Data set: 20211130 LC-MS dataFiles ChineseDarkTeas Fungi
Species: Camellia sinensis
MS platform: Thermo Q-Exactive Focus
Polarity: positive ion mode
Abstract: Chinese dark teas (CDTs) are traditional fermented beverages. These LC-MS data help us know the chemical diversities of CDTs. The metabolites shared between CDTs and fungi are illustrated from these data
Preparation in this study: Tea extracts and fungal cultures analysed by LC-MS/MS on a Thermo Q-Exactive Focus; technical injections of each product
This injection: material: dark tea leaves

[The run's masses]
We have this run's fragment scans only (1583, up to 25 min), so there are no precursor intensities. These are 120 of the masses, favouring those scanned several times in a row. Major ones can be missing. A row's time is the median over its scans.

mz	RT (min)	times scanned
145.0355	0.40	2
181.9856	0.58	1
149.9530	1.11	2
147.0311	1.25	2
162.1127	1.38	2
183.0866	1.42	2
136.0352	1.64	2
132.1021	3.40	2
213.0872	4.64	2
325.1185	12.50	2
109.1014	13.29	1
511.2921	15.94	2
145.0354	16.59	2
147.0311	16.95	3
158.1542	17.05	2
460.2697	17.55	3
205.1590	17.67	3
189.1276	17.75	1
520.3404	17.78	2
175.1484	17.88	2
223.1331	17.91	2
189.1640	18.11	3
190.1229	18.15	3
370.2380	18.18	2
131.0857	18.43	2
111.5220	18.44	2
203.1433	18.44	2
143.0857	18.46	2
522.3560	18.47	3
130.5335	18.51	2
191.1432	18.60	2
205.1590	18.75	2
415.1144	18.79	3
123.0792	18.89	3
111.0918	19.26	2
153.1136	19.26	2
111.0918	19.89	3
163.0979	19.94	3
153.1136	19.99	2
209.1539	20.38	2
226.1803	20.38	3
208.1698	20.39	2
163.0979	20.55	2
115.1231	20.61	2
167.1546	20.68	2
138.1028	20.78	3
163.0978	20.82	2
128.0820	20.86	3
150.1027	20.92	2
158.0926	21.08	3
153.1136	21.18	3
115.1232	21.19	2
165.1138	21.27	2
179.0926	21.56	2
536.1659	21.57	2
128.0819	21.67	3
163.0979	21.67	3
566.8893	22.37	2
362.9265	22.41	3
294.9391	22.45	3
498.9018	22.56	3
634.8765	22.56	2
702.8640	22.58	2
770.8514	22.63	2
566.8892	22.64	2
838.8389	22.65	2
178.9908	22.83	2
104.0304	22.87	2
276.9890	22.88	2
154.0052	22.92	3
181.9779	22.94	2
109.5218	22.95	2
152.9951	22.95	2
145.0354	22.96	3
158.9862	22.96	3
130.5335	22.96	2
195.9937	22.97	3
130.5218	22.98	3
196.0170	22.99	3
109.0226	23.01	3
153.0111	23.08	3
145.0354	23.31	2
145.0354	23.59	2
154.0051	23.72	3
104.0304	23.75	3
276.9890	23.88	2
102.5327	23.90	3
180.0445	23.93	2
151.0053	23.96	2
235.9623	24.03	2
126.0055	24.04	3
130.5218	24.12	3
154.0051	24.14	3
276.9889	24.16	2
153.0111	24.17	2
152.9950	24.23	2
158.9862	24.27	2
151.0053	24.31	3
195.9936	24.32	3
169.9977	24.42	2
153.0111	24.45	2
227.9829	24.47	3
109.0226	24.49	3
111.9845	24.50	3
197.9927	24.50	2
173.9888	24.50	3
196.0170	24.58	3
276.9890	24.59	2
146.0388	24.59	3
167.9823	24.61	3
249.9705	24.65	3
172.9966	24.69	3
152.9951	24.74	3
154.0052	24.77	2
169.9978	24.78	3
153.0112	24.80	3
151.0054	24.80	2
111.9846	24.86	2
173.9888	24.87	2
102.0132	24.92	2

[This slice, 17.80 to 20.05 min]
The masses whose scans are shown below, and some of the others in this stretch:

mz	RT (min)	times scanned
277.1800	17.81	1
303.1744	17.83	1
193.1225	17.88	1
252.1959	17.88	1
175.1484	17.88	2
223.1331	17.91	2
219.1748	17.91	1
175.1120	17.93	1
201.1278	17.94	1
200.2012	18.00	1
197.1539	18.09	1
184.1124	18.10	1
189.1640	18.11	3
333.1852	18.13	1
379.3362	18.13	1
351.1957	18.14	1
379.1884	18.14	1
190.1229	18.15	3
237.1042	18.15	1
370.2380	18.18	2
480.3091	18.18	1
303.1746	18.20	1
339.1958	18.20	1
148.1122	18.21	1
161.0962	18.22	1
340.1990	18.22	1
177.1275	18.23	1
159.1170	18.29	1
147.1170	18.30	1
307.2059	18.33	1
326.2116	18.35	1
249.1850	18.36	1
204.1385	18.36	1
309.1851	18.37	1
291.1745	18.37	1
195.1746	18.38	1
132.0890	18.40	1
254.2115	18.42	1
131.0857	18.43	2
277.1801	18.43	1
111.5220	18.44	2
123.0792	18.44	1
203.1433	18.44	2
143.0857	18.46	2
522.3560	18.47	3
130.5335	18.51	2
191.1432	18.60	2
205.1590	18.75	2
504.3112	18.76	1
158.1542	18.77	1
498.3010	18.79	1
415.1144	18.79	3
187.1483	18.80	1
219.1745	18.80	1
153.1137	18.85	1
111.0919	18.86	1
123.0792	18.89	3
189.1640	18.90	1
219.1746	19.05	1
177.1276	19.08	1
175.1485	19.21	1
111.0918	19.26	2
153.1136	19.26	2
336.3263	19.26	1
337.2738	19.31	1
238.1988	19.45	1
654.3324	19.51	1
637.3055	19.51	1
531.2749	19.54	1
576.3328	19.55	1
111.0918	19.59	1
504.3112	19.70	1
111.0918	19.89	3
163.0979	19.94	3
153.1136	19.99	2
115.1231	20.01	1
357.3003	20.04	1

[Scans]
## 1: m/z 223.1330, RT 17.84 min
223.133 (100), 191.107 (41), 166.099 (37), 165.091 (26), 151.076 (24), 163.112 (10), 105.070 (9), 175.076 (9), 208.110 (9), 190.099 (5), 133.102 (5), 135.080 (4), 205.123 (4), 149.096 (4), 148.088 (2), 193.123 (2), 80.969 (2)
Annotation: Ion formula C13H19O3+; adduct and structure open. (p = 0.99)

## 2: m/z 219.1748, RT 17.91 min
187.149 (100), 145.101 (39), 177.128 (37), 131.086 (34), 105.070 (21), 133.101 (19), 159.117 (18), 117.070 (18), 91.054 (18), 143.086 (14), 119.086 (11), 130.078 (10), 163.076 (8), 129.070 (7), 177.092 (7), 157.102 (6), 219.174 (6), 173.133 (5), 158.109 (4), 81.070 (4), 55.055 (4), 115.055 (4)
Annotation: Ion formula C15H23O+; adduct and structure open. (p = 1.00)

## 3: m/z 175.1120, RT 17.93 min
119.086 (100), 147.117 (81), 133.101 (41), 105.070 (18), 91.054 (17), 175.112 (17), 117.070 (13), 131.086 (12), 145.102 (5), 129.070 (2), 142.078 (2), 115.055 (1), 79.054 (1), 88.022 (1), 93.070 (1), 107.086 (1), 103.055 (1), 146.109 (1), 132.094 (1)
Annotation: Assigned product ions: 147.117 C11H15+, 133.101 C10H13+, 119.086 C9H11+, 117.070 C9H9+, 105.070 C8H9+, 91.054 C7H7+. Ion formula C12H15O+; adduct and structure open. (p = 1.00)

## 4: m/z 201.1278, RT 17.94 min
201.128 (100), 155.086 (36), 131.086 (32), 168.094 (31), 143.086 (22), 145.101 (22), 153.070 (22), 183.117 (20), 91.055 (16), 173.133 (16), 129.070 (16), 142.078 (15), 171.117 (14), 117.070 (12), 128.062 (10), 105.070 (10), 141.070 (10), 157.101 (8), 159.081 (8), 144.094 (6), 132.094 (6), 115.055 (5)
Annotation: Ion formula C14H17O+; adduct and structure open. (p = 0.98)

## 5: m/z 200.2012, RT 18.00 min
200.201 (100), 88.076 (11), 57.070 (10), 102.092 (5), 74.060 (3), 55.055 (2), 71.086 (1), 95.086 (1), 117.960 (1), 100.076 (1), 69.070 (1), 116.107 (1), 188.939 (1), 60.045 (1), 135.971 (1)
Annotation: Assigned ions: 102.092 C5H12NO+, 88.076 C4H10NO+, 74.060 C3H8NO+, 71.086 C5H11+, 57.070 C4H9+, 55.055 C4H7+. [M+H]+ of C12H25NO; probably Dodecanamide, CCCCCCCCCCCC(N)=O or a near isomer. (p = 0.75)

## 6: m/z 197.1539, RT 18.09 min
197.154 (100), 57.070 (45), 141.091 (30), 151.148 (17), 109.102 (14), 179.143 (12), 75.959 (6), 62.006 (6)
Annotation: Fragments: 151.148 C11H19+, 141.091 C8H13O2+, 109.102 C8H13+, 57.070 C4H9+. Likely formula C12H20O2 ([M+H]+, ion C12H21O2+). (p = 0.92).
Candidates for C12H20O2 [M+H]+, with the chance of each:
3,4,5-Trimethyl-5-pentyl-5H-furan-2-one, CCCCCC1(C)OC(=O)C(C)=C1C, p=4%
5-(2,2-dimethylpropyl)-2,2,4-trimethylfuran-3-one, CC1=C(CC(C)(C)C)OC(C)(C)C1=O, p=4%
2,4-ditert-butyl-2H-furan-5-one, CC(C)(C)C1=CC(C(C)(C)C)OC1=O, p=3%
2,3-ditert-butyl-2H-furan-5-one, CC(C)(C)C1=CC(=O)OC1C(C)(C)C, p=3%
something else, p=86%

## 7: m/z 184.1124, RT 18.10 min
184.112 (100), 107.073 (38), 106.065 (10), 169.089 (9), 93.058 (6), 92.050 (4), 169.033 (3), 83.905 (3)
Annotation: Assigned product ions: 106.065 C7H8N+, 92.050 C6H6N+. Tentatively 4-methyl-N-phenylaniline, Cc1ccc(Nc2ccccc2)cc1 or a related isomer (C13H13N, [M+H]+). (p = 0.53) Class: Benzene and substituted derivatives.

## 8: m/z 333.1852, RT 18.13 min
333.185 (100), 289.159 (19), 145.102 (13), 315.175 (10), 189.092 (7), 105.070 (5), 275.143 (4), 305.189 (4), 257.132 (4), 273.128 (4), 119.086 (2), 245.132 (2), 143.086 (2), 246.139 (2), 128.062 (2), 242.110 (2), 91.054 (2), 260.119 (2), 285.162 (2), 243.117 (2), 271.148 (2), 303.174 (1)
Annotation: Ion formula C23H25O2+; adduct and structure open. (p = 0.90)

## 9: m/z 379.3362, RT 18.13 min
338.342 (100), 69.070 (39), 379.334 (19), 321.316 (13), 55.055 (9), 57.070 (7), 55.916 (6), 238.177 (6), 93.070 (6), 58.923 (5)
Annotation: Tentative composition C28H43+. A better scan would help confirm this. Some main peaks are unassigned, so the spectrum may be mixed.

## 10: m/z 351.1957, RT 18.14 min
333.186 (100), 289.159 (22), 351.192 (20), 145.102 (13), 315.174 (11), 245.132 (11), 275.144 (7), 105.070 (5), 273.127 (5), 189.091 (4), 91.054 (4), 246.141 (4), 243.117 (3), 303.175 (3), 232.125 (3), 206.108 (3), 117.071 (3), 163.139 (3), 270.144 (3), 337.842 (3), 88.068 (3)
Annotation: Ion formula C23H27O3+; adduct and structure open. (p = 0.93)

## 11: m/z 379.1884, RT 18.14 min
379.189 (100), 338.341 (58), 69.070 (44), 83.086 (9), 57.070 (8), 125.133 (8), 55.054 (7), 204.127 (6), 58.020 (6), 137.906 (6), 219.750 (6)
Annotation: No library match. No confident formula. Small ions: 125.133 C9H17+, 83.086 C6H11+, 69.070 C5H9+, 57.070 C4H9+, 55.054 C4H7+.

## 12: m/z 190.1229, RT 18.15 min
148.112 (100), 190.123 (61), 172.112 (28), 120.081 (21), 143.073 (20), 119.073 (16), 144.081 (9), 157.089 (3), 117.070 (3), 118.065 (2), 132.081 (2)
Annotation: Likely formula C12H15NO ([M+H]+, ion C12H16NO+). (p = 0.91)

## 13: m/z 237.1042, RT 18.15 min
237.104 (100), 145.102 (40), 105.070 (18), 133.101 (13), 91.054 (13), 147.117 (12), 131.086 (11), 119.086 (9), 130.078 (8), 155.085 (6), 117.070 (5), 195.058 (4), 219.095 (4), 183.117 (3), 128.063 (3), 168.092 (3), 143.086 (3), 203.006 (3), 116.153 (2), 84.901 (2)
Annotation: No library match. Tentative formulas, best first: C14H18ClO+ 0.70. Neutral losses: C3H6 to 195.058. Small ions: 147.117 C11H15+, 145.102 C11H13+, 133.101 C10H13+, 105.070 C8H9+, 91.054 C7H7+.

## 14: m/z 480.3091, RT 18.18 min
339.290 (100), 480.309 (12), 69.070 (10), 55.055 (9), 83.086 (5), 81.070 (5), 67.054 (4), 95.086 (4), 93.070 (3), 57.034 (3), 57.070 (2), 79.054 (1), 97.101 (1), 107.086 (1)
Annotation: Assigned product ions: 339.290 C21H39O3+, 83.086 C6H11+, 81.070 C6H9+, 69.070 C5H9+, 55.055 C4H7+. Fragments are those of a lysophosphatidylethanolamine. Mass fits LPE 18:1, C23H46NO7P, as [M+H]+.

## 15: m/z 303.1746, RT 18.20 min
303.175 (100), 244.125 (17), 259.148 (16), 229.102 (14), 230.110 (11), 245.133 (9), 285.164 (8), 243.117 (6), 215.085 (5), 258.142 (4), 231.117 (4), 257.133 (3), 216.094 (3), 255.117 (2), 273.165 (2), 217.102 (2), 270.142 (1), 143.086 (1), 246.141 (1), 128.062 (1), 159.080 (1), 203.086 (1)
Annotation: Fragments: 285.164 C22H21+, 259.148 C20H19+, 245.133 C19H17+, 229.102 C18H13+. Ion formula C22H23O+; adduct and structure open. (p = 0.98)

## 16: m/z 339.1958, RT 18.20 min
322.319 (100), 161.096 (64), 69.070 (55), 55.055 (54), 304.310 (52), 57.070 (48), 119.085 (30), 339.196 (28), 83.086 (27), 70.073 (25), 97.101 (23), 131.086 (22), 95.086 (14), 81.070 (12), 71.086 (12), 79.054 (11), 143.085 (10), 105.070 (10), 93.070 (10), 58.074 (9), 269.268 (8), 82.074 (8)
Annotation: Ion formula C22H27O3+; adduct and structure open. This ion alone may not settle the call. (p = 0.93)

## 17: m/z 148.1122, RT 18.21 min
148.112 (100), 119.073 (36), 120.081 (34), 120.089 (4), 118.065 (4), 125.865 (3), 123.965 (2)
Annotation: Likely formula C10H13N ([M+H]+, ion C10H14N+). (p = 0.79)

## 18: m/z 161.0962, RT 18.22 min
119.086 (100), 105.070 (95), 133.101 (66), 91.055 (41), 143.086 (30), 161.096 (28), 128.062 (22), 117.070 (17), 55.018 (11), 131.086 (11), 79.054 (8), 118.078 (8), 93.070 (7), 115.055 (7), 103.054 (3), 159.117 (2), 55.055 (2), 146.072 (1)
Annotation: Ion formula C11H13O+; adduct and structure open. (p = 1.00)

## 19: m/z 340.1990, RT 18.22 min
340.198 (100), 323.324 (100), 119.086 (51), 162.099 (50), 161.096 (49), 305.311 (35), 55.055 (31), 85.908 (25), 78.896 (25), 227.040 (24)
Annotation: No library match. No confident formula. Small ions: 161.096 C11H13O+, 119.086 C9H11+, 55.055 C4H7+.

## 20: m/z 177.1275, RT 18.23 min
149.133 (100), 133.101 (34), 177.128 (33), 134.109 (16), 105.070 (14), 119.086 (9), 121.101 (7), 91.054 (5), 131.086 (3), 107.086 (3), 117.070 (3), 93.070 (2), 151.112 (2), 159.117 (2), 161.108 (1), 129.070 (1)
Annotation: Ion formula C12H17O+; adduct and structure open. (p = 1.00)

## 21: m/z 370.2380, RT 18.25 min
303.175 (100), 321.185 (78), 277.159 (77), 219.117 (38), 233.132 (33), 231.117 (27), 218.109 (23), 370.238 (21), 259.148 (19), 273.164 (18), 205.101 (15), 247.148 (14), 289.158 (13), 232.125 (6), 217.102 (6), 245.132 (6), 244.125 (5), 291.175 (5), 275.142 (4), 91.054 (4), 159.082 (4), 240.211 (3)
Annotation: Assigned ions: 321.185 C22H25O2+, 303.175 C22H23O+, 291.175 C21H23O+, 277.159 C20H21O+, 273.164 C21H21+, 259.148 C20H19+. Likely formula C23H28O3 ([M+NH4]+, ion C23H32NO3+). (p = 0.84)

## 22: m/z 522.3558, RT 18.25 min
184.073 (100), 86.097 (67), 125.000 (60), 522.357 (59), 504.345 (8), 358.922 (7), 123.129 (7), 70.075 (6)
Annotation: Ion formula C26H53NO7P+; adduct and structure open. (p = 1.00)

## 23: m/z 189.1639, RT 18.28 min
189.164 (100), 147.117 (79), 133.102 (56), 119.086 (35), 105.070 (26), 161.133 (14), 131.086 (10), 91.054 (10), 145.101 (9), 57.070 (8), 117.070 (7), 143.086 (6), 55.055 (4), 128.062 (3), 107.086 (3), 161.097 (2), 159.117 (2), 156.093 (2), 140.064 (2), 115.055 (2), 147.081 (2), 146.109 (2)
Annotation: Ion formula C14H21+; adduct and structure open. (p = 1.00).
Candidates for C14H22O [M+H-H2O]+, with the chance of each:
2,6-Di-tert-butylphenol, CC(C)(C)c1cccc(C(C)(C)C)c1O, p=35%
something else, p=65%

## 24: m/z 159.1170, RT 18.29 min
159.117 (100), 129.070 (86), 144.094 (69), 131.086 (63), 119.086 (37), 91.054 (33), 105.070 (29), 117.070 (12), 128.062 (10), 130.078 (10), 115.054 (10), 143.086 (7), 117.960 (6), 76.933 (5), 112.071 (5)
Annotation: Ion formula C12H15+; adduct and structure open. (p = 1.00)

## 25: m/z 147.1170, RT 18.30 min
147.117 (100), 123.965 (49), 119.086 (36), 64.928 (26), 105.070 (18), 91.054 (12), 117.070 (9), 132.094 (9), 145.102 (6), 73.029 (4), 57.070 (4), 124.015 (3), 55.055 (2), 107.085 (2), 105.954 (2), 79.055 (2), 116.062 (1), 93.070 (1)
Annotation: Tentative composition C11H15+. (p = 0.89)

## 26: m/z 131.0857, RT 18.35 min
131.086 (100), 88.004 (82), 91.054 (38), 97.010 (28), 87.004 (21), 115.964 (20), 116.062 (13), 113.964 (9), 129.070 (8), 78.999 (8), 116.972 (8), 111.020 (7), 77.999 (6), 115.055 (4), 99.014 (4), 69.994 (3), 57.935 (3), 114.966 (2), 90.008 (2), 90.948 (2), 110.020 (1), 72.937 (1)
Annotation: Tentative composition C10H11+. Some main peaks are unassigned, so the spectrum may be mixed.

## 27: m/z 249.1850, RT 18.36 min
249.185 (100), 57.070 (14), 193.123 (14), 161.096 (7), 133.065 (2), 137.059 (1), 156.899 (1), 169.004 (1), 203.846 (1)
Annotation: Peaks explained: 193.123 C12H17O2+, 161.096 C11H13O+, 137.059 C8H9O2+, 133.065 C9H9O+, 57.070 C4H9+. Tentatively 3',5'-Bis(tert-butyl)-4'-hydroxyacetophenone, CC(=O)c1cc(C(C)(C)C)c(O)c(C(C)(C)C)c1 (C16H24O2, [M+H]+). (p = 0.62).
Candidates for C16H24O2 [M+H]+, with the chance of each:
3',5'-Bis(tert-butyl)-4'-hydroxyacetophenone, CC(=O)c1cc(C(C)(C)C)c(O)c(C(C)(C)C)c1, p=62%
methyl 3,5-ditert-butylbenzoate, COC(=O)c1cc(C(C)(C)C)cc(C(C)(C)C)c1, p=9%
COC=C1C=CC(=O)C(C(C)(C)C)=C1C(C)(C)C, p=3%
something else, p=26%

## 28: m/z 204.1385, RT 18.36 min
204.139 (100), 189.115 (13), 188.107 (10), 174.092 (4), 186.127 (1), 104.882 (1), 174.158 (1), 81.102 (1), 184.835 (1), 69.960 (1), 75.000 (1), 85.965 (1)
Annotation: Fragment formulas: 188.107 C12H14NO+, 186.127 C13H16N+, 174.092 C11H12NO+. Likely formula C13H17NO ([M+H]+, ion C13H18NO+). (p = 0.85)

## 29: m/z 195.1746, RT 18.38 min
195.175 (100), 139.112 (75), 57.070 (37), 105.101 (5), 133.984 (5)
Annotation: Likely formula C13H22O ([M+H]+, ion C13H23O+). (p = 0.84).
Candidates for C13H22O [M+H]+, with the chance of each:
6-methyl-5-methylidene-2-(2-methylpropoxy)hepta-1,3-diene, C=C(C=CC(=C)C(C)C)OCC(C)C, p=6%
3-butan-2-yl-2,4,4-trimethylcyclohex-2-en-1-one, CCC(C)C1=C(C)C(=O)CCC1(C)C, p=4%
something else, p=90%

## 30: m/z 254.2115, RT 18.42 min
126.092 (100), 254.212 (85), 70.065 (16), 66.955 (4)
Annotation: Tentative composition C15H28NO2+. (p = 0.88)

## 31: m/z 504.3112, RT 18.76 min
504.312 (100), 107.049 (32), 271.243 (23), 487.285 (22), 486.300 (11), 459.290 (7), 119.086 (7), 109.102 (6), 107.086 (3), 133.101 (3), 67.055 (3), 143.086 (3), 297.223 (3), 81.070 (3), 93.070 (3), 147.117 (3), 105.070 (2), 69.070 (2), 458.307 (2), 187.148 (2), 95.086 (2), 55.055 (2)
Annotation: Fragment formulas: 487.285 C32H39O4+, 271.243 C20H31+, 107.049 C7H7O+. Ion formula C32H42NO4+; adduct and structure open. (p = 1.00)

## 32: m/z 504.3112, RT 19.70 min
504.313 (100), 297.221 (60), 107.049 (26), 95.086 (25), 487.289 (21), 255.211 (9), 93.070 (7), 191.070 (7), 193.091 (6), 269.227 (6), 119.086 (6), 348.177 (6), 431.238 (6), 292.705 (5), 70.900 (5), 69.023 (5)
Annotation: Tentative composition C32H42NO4+. (p = 0.65)

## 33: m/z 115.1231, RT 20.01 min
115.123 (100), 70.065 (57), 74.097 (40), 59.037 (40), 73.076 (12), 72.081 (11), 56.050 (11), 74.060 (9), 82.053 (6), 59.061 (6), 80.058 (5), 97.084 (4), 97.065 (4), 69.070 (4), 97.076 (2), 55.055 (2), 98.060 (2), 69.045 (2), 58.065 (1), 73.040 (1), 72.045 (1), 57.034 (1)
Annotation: Ion formula C6H15N2+; adduct and structure open. (p = 1.00)

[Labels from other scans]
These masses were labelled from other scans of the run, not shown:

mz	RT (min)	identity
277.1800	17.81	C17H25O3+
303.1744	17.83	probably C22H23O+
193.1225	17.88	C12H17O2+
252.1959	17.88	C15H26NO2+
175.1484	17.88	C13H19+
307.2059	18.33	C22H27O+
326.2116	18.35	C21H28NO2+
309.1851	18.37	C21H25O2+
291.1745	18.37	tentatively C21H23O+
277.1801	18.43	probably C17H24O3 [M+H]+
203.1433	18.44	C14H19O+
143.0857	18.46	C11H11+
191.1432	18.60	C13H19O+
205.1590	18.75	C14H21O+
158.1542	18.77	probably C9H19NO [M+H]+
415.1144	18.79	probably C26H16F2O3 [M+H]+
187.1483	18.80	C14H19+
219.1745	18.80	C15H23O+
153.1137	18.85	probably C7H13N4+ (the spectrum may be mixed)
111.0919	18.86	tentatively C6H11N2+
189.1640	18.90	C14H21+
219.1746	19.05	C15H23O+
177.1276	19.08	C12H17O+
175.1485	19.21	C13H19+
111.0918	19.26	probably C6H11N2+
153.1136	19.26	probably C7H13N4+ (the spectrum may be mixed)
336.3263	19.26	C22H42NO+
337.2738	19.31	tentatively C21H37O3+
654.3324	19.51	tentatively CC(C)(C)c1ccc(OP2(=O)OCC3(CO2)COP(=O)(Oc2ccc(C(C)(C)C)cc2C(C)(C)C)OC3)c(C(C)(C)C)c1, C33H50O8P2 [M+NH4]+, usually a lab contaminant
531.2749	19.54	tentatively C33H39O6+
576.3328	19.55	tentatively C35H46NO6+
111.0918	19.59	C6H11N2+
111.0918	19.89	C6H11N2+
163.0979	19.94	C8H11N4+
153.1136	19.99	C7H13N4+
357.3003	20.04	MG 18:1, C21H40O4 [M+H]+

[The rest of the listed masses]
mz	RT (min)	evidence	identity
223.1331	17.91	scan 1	C13H19O3+
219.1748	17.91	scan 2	C15H23O+
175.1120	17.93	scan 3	C12H15O+
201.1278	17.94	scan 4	C14H17O+
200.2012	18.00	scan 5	likely Dodecanamide or an isomer, C12H25NO [M+H]+, usually a lab contaminant
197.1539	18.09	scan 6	probably C12H20O2 [M+H]+
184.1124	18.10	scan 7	tentatively 4-methyl-N-phenylaniline or an isomer, C13H13N [M+H]+, usually a lab contaminant
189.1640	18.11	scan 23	C14H21+
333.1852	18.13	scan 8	C23H25O2+
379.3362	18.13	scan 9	tentatively C28H43+ (the spectrum may be mixed)
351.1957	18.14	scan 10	C23H27O3+
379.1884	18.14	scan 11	unlabelled
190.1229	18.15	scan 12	probably C12H15NO [M+H]+
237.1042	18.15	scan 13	unlabelled
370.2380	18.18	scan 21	probably C23H28O3 [M+NH4]+
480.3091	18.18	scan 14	LPE 18:1, C23H46NO7P [M+H]+
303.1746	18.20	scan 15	C22H23O+
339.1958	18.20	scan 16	probably C22H27O3+
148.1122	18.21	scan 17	probably C10H13N [M+H]+
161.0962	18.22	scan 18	C11H13O+
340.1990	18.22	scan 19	unlabelled
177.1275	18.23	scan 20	C12H17O+
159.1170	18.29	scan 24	C12H15+
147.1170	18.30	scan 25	tentatively C11H15+
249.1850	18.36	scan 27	tentatively 3',5'-Bis(tert-butyl)-4'-hydroxyacetophenone, C16H24O2 [M+H]+, usually a lab contaminant
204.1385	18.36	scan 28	probably C13H17NO [M+H]+
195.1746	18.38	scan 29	probably C13H22O [M+H]+
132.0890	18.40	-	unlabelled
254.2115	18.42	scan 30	tentatively C15H28NO2+
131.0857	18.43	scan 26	tentatively C10H11+ (the spectrum may be mixed)
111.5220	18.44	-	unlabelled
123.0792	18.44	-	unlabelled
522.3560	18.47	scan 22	C26H53NO7P+
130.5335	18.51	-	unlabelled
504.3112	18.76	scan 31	C32H42NO4+
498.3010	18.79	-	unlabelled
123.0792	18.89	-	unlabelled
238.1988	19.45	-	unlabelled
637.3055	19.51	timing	probably [M+H]+ of the molecule that gives 654.3324 (C33H50O8P2), usually a lab contaminant
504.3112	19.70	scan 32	tentatively C32H42NO4+
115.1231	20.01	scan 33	C6H15N2+

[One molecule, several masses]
- At 19.51 min, 2 masses probably come from one molecule, tentatively CC(C)(C)c1ccc(OP2(=O)OCC3(CO2)COP(=O)(Oc2ccc(C(C)(C)C)cc2C(C)(C)C)OC3)c(C(C)(C)C)c1 (C33H50O8P2), usually a lab contaminant: 654.3324 [M+NH4]+ and 637.3055 [M+H]+.